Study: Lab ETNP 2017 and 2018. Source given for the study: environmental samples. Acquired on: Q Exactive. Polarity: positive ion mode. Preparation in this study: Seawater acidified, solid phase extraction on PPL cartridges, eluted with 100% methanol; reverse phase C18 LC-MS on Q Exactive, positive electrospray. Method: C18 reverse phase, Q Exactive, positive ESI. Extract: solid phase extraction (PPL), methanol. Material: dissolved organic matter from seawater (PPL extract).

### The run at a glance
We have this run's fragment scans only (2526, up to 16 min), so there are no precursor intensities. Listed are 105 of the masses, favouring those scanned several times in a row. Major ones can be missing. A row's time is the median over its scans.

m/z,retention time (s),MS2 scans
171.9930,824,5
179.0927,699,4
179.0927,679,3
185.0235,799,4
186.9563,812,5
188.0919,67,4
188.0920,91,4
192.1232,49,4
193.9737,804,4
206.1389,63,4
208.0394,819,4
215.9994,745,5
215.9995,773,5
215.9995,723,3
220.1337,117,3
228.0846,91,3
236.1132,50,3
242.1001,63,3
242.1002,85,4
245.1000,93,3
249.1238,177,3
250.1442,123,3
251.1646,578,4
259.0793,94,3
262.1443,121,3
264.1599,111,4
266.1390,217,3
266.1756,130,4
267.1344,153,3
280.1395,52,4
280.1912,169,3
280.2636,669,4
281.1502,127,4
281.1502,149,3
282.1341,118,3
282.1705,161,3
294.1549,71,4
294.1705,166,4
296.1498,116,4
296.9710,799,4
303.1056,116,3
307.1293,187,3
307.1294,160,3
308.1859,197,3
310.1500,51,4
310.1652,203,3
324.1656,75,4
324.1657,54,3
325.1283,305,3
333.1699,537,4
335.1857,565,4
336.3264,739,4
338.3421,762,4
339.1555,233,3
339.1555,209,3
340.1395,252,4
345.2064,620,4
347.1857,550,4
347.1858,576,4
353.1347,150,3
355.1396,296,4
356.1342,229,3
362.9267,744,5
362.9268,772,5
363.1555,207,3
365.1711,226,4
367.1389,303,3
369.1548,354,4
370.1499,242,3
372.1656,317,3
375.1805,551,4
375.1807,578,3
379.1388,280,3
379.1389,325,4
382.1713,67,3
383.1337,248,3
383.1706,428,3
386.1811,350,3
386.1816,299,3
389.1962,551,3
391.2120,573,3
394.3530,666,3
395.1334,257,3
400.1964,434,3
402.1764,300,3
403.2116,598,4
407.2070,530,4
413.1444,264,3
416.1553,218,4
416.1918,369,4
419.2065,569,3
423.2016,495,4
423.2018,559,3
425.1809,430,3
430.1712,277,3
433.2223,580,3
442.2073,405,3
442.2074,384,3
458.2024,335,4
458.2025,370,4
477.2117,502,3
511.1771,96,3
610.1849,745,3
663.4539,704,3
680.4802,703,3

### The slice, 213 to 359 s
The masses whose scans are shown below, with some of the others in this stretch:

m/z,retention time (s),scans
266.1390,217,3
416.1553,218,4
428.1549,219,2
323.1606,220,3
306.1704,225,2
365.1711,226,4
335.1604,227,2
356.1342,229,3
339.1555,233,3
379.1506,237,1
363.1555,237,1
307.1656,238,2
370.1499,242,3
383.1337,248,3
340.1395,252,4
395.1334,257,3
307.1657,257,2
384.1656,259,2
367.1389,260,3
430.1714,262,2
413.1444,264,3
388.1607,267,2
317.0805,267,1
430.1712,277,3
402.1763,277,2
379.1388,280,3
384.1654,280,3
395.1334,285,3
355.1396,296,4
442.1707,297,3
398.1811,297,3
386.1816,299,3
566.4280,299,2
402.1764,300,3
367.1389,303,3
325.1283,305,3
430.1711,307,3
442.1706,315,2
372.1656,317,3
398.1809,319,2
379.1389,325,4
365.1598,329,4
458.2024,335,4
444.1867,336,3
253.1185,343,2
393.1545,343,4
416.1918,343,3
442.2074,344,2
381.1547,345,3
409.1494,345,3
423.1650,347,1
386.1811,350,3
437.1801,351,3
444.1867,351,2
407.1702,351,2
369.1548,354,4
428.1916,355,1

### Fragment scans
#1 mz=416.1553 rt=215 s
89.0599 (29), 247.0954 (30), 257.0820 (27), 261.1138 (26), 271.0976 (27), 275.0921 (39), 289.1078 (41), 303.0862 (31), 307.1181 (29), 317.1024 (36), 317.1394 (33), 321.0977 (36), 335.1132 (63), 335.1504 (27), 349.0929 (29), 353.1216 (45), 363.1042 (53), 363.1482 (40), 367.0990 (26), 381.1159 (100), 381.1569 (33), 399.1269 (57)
Likely formula C18H22O10 ([M+NH4]+, ion C18H26NO10+). (p = 0.94).
Annotated peaks: 89.0599 = C4H9O2+ | 257.0820 = C15H13O4+ | 271.0976 = C16H15O4+ | 275.0921 = C15H15O5+ | 289.1078 = C16H17O5+ | 303.0862 = C16H15O6+ | 307.1181 = C16H19O6+ | 317.1024 = C17H17O6+ | 321.0977 = C16H17O7+ | 335.1132 = C17H19O7+ | 349.0929 = C17H17O8+

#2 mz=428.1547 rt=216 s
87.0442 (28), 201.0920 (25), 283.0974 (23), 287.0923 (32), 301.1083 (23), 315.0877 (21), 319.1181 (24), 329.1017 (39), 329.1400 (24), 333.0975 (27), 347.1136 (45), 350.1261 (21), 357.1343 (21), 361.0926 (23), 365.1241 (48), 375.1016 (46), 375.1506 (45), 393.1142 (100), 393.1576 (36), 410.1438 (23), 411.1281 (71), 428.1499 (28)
Composition C19H26NO10+; not identified further. (p = 1.00).
Annotated peaks: 87.0442 = C4H7O2+ | 201.0920 = C13H13O2+ | 283.0974 = C17H15O4+ | 287.0923 = C16H15O5+ | 301.1083 = C17H17O5+ | 315.0877 = C17H15O6+ | 319.1181 = C17H19O6+ | 329.1017 = C18H17O6+ | 333.0975 = C17H17O7+ | 347.1136 = C18H19O7+ | 361.0926 = C18H17O8+ | 365.1241 = C18H21O8+ | 410.1438 = C19H24NO9+ | 411.1281 = C19H23O10+

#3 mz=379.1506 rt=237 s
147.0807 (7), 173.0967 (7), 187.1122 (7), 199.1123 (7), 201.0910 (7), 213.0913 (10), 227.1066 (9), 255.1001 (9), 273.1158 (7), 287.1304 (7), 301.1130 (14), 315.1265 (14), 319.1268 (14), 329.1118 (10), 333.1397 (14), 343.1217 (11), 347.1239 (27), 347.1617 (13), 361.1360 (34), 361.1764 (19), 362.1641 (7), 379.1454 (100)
Losses from the precursor: CH4O to 347.1239.

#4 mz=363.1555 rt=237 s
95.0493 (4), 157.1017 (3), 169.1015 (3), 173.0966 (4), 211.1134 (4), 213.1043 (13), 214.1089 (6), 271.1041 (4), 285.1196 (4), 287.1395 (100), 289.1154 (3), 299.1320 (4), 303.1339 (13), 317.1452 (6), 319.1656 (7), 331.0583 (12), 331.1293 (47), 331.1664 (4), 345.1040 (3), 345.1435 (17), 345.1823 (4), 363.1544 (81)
Likely formula C18H22N2O6 ([M+H]+, ion C18H23N2O6+). (p = 0.88).
Annotated peaks: 287.1395 = C16H19N2O3+ | 303.1339 = C16H19N2O4+ | 319.1656 = C17H23N2O4+ | 331.1293 = C17H19N2O5+ | 363.1544 = C18H23N2O6+ precursor

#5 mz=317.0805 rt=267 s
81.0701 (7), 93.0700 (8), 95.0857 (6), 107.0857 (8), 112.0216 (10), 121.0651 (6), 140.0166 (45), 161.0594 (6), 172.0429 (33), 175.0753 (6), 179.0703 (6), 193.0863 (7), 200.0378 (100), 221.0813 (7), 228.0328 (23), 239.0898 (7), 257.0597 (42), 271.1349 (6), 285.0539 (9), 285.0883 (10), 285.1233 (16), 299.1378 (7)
Likely formula C12H16N2O6S ([M+H]+, ion C12H17N2O6S+). (p = 0.90).
Annotated peaks: 81.0701 = C6H9+ | 93.0700 = C7H9+ | 95.0857 = C7H11+ | 107.0857 = C8H11+ | 112.0216 = C5H6NS+ | 121.0651 = C8H9O+ | 140.0166 = C6H6NOS+ | 161.0594 = C10H9O2+ | 172.0429 = C7H10NO2S+ | 175.0753 = C11H11O2+ | 179.0703 = C10H11O3+ | 193.0863 = C11H13O3+ | 200.0378 = C8H10NO3S+ | 221.0813 = C12H13O4+ | 228.0328 = C9H10NO4S+ | 257.0597 = C10H13N2O4S+ | 285.0539 = C11H13N2O5S+

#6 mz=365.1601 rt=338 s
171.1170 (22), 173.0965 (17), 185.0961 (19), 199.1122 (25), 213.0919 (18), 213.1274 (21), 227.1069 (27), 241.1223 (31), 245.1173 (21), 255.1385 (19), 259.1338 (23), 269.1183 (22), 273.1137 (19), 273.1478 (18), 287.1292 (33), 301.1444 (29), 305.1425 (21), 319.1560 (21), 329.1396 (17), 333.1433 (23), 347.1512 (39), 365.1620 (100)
Likely formula C19H24O7 ([M+H]+, ion C19H25O7+). (p = 0.95).
Annotated peaks: 171.1170 = C13H15+ | 173.0965 = C12H13O+ | 185.0961 = C13H13O+ | 199.1122 = C14H15O+ | 213.0919 = C14H13O2+ | 213.1274 = C15H17O+ | 227.1069 = C15H15O2+ | 241.1223 = C16H17O2+ | 245.1173 = C15H17O3+ | 255.1385 = C17H19O2+ | 259.1338 = C16H19O3+ | 269.1183 = C17H17O3+ | 287.1292 = C17H19O4+ | 301.1444 = C18H21O4+ | 329.1396 = C19H21O5+ | 365.1620 = C19H25O7+ precursor

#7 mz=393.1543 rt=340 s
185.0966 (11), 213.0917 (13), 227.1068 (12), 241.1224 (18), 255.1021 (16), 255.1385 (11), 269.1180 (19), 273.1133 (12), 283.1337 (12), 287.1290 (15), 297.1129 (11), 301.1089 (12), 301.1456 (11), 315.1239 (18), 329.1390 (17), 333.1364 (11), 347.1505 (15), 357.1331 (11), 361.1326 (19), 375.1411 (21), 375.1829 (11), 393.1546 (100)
Likely formula C20H24O8 ([M+H]+, ion C20H25O8+). (p = 0.89).
Annotated peaks: 185.0966 = C13H13O+ | 213.0917 = C14H13O2+ | 227.1068 = C15H15O2+ | 241.1224 = C16H17O2+ | 255.1021 = C16H15O3+ | 255.1385 = C17H19O2+ | 269.1180 = C17H17O3+ | 273.1133 = C16H17O4+ | 283.1337 = C18H19O3+ | 287.1290 = C17H19O4+ | 297.1129 = C18H17O4+ | 315.1239 = C18H19O5+ | 329.1390 = C19H21O5+ | 347.1505 = C19H23O6+ | 357.1331 = C20H21O6+ | 393.1546 = C20H25O8+ precursor

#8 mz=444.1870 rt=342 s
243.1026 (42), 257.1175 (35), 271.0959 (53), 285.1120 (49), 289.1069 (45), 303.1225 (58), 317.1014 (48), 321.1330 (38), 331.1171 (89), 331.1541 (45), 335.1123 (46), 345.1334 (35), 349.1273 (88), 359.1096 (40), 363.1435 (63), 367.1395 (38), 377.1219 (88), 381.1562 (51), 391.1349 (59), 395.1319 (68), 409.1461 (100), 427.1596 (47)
Composition C20H30NO10+; not identified further. (p = 1.00).
Annotated peaks: 243.1026 = C15H15O3+ | 285.1120 = C17H17O4+ | 303.1225 = C17H19O5+ | 317.1014 = C17H17O6+ | 321.1330 = C17H21O6+ | 331.1171 = C18H19O6+ | 331.1541 = C19H23O5+ | 335.1123 = C17H19O7+ | 345.1334 = C19H21O6+ | 363.1435 = C19H23O7+ | 367.1395 = C18H23O8+ | 381.1562 = C19H25O8+ | 427.1596 = C20H27O10+

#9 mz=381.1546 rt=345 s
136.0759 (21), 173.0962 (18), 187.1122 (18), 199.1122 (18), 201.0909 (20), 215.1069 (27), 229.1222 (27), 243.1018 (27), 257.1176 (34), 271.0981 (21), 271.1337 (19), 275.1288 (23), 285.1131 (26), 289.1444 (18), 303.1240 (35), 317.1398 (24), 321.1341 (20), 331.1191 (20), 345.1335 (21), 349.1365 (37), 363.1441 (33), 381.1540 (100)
Likely formula C19H24O8 ([M+H]+, ion C19H25O8+). (p = 0.92).
Annotated peaks: 173.0962 = C12H13O+ | 187.1122 = C13H15O+ | 199.1122 = C14H15O+ | 201.0909 = C13H13O2+ | 215.1069 = C14H15O2+ | 229.1222 = C15H17O2+ | 243.1018 = C15H15O3+ | 257.1176 = C16H17O3+ | 271.1337 = C17H19O3+ | 275.1288 = C16H19O4+ | 285.1131 = C17H17O4+ | 289.1444 = C17H21O4+ | 303.1240 = C17H19O5+ | 317.1398 = C18H21O5+ | 321.1341 = C17H21O6+ | 331.1191 = C18H19O6+ | 345.1335 = C19H21O6+ | 363.1441 = C19H23O7+ | 381.1540 = C19H25O8+ precursor

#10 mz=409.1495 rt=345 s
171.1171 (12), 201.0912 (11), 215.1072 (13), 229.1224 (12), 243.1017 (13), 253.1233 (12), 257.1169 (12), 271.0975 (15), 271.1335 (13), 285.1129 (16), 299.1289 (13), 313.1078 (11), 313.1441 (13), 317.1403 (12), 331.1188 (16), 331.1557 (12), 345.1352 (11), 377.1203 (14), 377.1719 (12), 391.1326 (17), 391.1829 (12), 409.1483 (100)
Likely formula C20H24O9 ([M+H]+, ion C20H25O9+). (p = 0.87).
Annotated peaks: 171.1171 = C13H15+ | 201.0912 = C13H13O2+ | 215.1072 = C14H15O2+ | 229.1224 = C15H17O2+ | 243.1017 = C15H15O3+ | 253.1233 = C17H17O2+ | 257.1169 = C16H17O3+ | 271.0975 = C16H15O4+ | 271.1335 = C17H19O3+ | 285.1129 = C17H17O4+ | 299.1289 = C18H19O4+ | 313.1078 = C18H17O5+ | 313.1441 = C19H21O4+ | 331.1188 = C18H19O6+ | 331.1557 = C19H23O5+ | 409.1483 = C20H25O9+ precursor

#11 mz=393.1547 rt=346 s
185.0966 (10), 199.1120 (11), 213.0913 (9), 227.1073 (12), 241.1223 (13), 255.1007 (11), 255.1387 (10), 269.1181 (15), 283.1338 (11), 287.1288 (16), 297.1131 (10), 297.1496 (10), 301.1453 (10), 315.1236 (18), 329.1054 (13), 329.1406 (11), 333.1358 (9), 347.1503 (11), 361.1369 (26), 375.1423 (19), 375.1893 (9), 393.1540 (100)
Likely formula C20H24O8 ([M+H]+, ion C20H25O8+). (p = 0.85).
Annotated peaks: 185.0966 = C13H13O+ | 199.1120 = C14H15O+ | 213.0913 = C14H13O2+ | 227.1073 = C15H15O2+ | 241.1223 = C16H17O2+ | 255.1387 = C17H19O2+ | 269.1181 = C17H17O3+ | 283.1338 = C18H19O3+ | 287.1288 = C17H19O4+ | 297.1131 = C18H17O4+ | 297.1496 = C19H21O3+ | 315.1236 = C18H19O5+ | 347.1503 = C19H23O6+ | 393.1540 = C20H25O8+ precursor

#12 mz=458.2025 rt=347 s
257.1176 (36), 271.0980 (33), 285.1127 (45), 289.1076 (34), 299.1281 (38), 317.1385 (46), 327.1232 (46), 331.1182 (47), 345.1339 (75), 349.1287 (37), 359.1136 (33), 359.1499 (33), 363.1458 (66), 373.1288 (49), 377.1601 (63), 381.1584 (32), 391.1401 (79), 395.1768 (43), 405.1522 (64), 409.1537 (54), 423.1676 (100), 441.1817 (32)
Likely formula C21H28O10 ([M+NH4]+, ion C21H32NO10+). (p = 0.96).
Annotated peaks: 299.1281 = C18H19O4+ | 317.1385 = C18H21O5+ | 327.1232 = C19H19O5+ | 331.1182 = C18H19O6+ | 345.1339 = C19H21O6+ | 349.1287 = C18H21O7+ | 359.1136 = C19H19O7+ | 359.1499 = C20H23O6+ | 363.1458 = C19H23O7+ | 373.1288 = C20H21O7+ | 377.1601 = C20H25O7+ | 391.1401 = C20H23O8+

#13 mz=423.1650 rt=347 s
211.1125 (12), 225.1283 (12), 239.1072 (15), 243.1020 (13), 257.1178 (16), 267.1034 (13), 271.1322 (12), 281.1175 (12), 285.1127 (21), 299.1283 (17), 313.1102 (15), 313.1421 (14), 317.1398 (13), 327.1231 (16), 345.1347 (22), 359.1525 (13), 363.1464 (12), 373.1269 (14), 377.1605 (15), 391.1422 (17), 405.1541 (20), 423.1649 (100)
Likely formula C21H26O9 ([M+H]+, ion C21H27O9+). (p = 0.88).
Annotated peaks: 211.1125 = C15H15O+ | 225.1283 = C16H17O+ | 239.1072 = C16H15O2+ | 243.1020 = C15H15O3+ | 257.1178 = C16H17O3+ | 281.1175 = C18H17O3+ | 285.1127 = C17H17O4+ | 299.1283 = C18H19O4+ | 317.1398 = C18H21O5+ | 327.1231 = C19H19O5+ | 345.1347 = C19H21O6+ | 377.1605 = C20H25O7+ | 405.1541 = C21H25O8+ | 423.1649 = C21H27O9+ precursor

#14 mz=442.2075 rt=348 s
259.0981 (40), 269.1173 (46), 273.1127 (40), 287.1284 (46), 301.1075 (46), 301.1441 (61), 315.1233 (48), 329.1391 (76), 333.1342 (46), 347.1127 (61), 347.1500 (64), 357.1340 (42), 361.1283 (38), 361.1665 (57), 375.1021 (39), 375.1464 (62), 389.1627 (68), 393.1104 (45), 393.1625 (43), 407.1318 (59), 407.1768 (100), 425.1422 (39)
Composition C21H32NO9+; not identified further. This scan alone may not settle the call.

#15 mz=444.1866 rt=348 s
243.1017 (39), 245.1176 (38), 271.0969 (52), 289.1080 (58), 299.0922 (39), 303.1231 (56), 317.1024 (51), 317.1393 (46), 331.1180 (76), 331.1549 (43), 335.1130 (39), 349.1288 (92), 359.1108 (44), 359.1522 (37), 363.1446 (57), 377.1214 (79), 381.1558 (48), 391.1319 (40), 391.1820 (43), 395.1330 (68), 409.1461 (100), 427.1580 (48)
Likely formula C20H26O10 ([M+NH4]+, ion C20H30NO10+). (p = 0.95).
Annotated peaks: 243.1017 = C15H15O3+ | 245.1176 = C15H17O3+ | 299.0922 = C17H15O5+ | 303.1231 = C17H19O5+ | 317.1024 = C17H17O6+ | 317.1393 = C18H21O5+ | 331.1180 = C18H19O6+ | 331.1549 = C19H23O5+ | 335.1130 = C17H19O7+ | 349.1288 = C18H21O7+ | 363.1446 = C19H23O7+ | 381.1558 = C19H25O8+ | 395.1330 = C19H23O9+

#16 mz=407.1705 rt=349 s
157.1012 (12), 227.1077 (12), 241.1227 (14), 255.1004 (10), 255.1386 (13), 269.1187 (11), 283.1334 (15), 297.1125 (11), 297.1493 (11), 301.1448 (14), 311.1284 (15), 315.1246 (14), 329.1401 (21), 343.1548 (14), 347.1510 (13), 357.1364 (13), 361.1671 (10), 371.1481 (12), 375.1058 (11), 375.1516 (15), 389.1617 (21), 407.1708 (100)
Likely formula C21H26O8 ([M+H]+, ion C21H27O8+). (p = 0.83).
Annotated peaks: 157.1012 = C12H13+ | 227.1077 = C15H15O2+ | 241.1227 = C16H17O2+ | 255.1386 = C17H19O2+ | 269.1187 = C17H17O3+ | 283.1334 = C18H19O3+ | 297.1125 = C18H17O4+ | 297.1493 = C19H21O3+ | 301.1448 = C18H21O4+ | 311.1284 = C19H19O4+ | 329.1401 = C19H21O5+ | 343.1548 = C20H23O5+ | 371.1481 = C21H23O6+ | 407.1708 = C21H27O8+ precursor
Possible structures for C21H26O8 [M+H]+ (probability): 19% Ailantinol A, COC(=O)C(C)C1CC(=O)OC2CC3C(C)=CC(=O)C(O)C3(C)C3C(=O)OCC213 | 3% C=C1C(O)C2(O)OCC34C(CC5C(C)=CC(=O)C(O)C5(C)C23)OC(=O)C(OC)C14 | 78% something else

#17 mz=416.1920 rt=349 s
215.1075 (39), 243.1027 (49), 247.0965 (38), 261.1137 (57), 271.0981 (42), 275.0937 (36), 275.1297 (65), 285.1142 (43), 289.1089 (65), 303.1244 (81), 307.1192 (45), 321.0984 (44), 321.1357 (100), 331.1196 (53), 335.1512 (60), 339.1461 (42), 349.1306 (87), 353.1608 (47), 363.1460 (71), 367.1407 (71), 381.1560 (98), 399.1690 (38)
Likely formula C19H26O9 ([M+NH4]+, ion C19H30NO9+).

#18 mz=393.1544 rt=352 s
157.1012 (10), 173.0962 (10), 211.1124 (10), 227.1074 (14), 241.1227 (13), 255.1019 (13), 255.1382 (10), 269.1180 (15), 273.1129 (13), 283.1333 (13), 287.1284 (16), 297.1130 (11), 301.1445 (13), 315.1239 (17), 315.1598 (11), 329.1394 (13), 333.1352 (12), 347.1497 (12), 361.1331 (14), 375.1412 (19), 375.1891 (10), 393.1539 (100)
Likely formula C20H24O8 ([M+H]+, ion C20H25O8+). (p = 0.90).
Annotated peaks: 157.1012 = C12H13+ | 173.0962 = C12H13O+ | 211.1124 = C15H15O+ | 227.1074 = C15H15O2+ | 241.1227 = C16H17O2+ | 255.1019 = C16H15O3+ | 255.1382 = C17H19O2+ | 269.1180 = C17H17O3+ | 273.1129 = C16H17O4+ | 283.1333 = C18H19O3+ | 287.1284 = C17H19O4+ | 297.1130 = C18H17O4+ | 301.1445 = C18H21O4+ | 315.1239 = C18H19O5+ | 315.1598 = C19H23O4+ | 329.1394 = C19H21O5+ | 347.1497 = C19H23O6+ | 393.1539 = C20H25O8+ precursor

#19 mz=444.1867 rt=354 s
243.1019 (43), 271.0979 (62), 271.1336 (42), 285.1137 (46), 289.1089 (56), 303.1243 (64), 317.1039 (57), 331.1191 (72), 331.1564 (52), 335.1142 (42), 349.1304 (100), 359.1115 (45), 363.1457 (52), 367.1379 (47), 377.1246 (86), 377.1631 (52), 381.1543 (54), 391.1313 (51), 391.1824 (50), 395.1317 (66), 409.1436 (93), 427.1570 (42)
Likely formula C20H26O10 ([M+NH4]+, ion C20H30NO10+).

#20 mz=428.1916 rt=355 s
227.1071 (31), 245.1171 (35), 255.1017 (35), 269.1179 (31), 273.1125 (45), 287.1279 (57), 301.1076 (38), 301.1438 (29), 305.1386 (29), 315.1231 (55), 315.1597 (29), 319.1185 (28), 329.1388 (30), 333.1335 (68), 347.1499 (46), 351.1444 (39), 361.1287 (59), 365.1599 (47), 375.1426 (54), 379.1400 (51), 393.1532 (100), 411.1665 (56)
Likely formula C20H26O9 ([M+NH4]+, ion C20H30NO9+). (p = 0.97).
Annotated peaks: 227.1071 = C15H15O2+ | 245.1171 = C15H17O3+ | 269.1179 = C17H17O3+ | 287.1279 = C17H19O4+ | 301.1076 = C17H17O5+ | 301.1438 = C18H21O4+ | 305.1386 = C17H21O5+ | 315.1231 = C18H19O5+ | 315.1597 = C19H23O4+ | 319.1185 = C17H19O6+ | 329.1388 = C19H21O5+ | 333.1335 = C18H21O6+ | 347.1499 = C19H23O6+ | 351.1444 = C18H23O7+ | 361.1287 = C19H21O7+ | 365.1599 = C19H25O7+ | 379.1400 = C19H23O8+ | 411.1665 = C20H27O9+

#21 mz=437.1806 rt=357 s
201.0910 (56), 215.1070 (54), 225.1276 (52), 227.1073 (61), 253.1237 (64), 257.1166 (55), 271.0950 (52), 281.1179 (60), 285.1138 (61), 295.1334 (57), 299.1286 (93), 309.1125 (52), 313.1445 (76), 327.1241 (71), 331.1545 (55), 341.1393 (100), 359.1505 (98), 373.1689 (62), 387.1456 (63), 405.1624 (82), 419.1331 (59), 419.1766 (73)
Likely formula C22H28O9 ([M+H]+, ion C22H29O9+). (p = 0.86).
Annotated peaks: 201.0910 = C13H13O2+ | 215.1070 = C14H15O2+ | 225.1276 = C16H17O+ | 227.1073 = C15H15O2+ | 253.1237 = C17H17O2+ | 295.1334 = C19H19O3+ | 299.1286 = C18H19O4+ | 309.1125 = C19H17O4+ | 313.1445 = C19H21O4+ | 327.1241 = C19H19O5+ | 331.1545 = C19H23O5+ | 341.1393 = C20H21O5+ | 359.1505 = C20H23O6+ | 387.1456 = C21H23O7+

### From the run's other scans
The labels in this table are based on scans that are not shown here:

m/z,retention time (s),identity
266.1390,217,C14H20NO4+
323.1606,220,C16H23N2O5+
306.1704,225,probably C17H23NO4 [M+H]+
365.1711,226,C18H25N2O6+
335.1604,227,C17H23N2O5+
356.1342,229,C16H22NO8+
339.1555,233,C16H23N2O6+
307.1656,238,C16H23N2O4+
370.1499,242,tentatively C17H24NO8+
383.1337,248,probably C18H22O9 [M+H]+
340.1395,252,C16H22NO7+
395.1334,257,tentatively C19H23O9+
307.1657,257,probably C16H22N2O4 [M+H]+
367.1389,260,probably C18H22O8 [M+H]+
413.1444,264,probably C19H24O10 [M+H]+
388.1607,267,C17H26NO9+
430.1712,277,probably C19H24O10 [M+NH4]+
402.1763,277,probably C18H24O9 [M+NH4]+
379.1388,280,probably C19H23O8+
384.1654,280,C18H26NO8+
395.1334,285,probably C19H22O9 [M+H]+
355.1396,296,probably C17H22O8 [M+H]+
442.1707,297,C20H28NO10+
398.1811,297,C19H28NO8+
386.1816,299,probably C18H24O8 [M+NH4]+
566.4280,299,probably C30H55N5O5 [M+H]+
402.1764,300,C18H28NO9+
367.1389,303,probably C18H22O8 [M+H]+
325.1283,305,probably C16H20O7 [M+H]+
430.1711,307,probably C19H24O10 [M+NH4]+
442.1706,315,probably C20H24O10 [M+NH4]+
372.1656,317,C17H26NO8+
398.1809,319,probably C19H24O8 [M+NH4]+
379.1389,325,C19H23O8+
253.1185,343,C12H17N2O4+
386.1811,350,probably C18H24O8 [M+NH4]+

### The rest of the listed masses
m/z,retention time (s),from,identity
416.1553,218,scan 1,probably C18H22O10 [M+NH4]+
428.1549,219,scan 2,C19H26NO10+
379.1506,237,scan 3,unlabelled
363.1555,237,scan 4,probably C18H22N2O6 [M+H]+
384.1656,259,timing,probably [M+NH4]+ of the molecule that gives 367.1389 (C18H22O8)
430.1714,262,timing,probably [M+NH4]+ of the molecule that gives 413.1444 (C19H24O10)
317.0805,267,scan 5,probably C12H16N2O6S [M+H]+
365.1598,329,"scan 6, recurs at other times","probably C19H24O7 [M+H]+ (perhaps background, or a peak's tail)"
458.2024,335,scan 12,probably C21H28O10 [M+NH4]+
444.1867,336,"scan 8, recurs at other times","C20H30NO10+ (perhaps background, or a peak's tail)"
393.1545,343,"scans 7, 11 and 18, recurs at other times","probably C20H24O8 [M+H]+ (perhaps background, or a peak's tail)"
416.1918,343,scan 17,probably C19H26O9 [M+NH4]+
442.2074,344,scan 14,probably C21H32NO9+
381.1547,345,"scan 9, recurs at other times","probably C19H24O8 [M+H]+ (perhaps background, or a peak's tail)"
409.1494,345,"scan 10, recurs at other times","probably C20H24O9 [M+H]+ (perhaps background, or a peak's tail)"
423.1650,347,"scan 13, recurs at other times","probably C21H26O9 [M+H]+ (perhaps background, or a peak's tail)"
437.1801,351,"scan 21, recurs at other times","probably C22H28O9 [M+H]+ (perhaps background, or a peak's tail)"
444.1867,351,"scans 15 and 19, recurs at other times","probably C20H26O10 [M+NH4]+ (perhaps background, or a peak's tail)"
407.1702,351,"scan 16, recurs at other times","probably C21H26O8 [M+H]+ (perhaps background, or a peak's tail)"
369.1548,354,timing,probably [M+H]+ of the molecule that gives 386.1811 (C18H24O8)
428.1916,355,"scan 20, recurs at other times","probably C20H26O9 [M+NH4]+ (perhaps background, or a peak's tail)"

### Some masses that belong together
- At 260 s, 2 masses probably come from one molecule, C18H22O8: 367.1389 [M+H]+ and 384.1656 [M+NH4]+.
- At 264 s, 2 masses probably come from one molecule, C19H24O10: 413.1444 [M+H]+ and 430.1714 [M+NH4]+.
- At 350 s, 2 masses probably come from one molecule, C18H24O8: 386.1811 [M+NH4]+ and 369.1548 [M+H]+.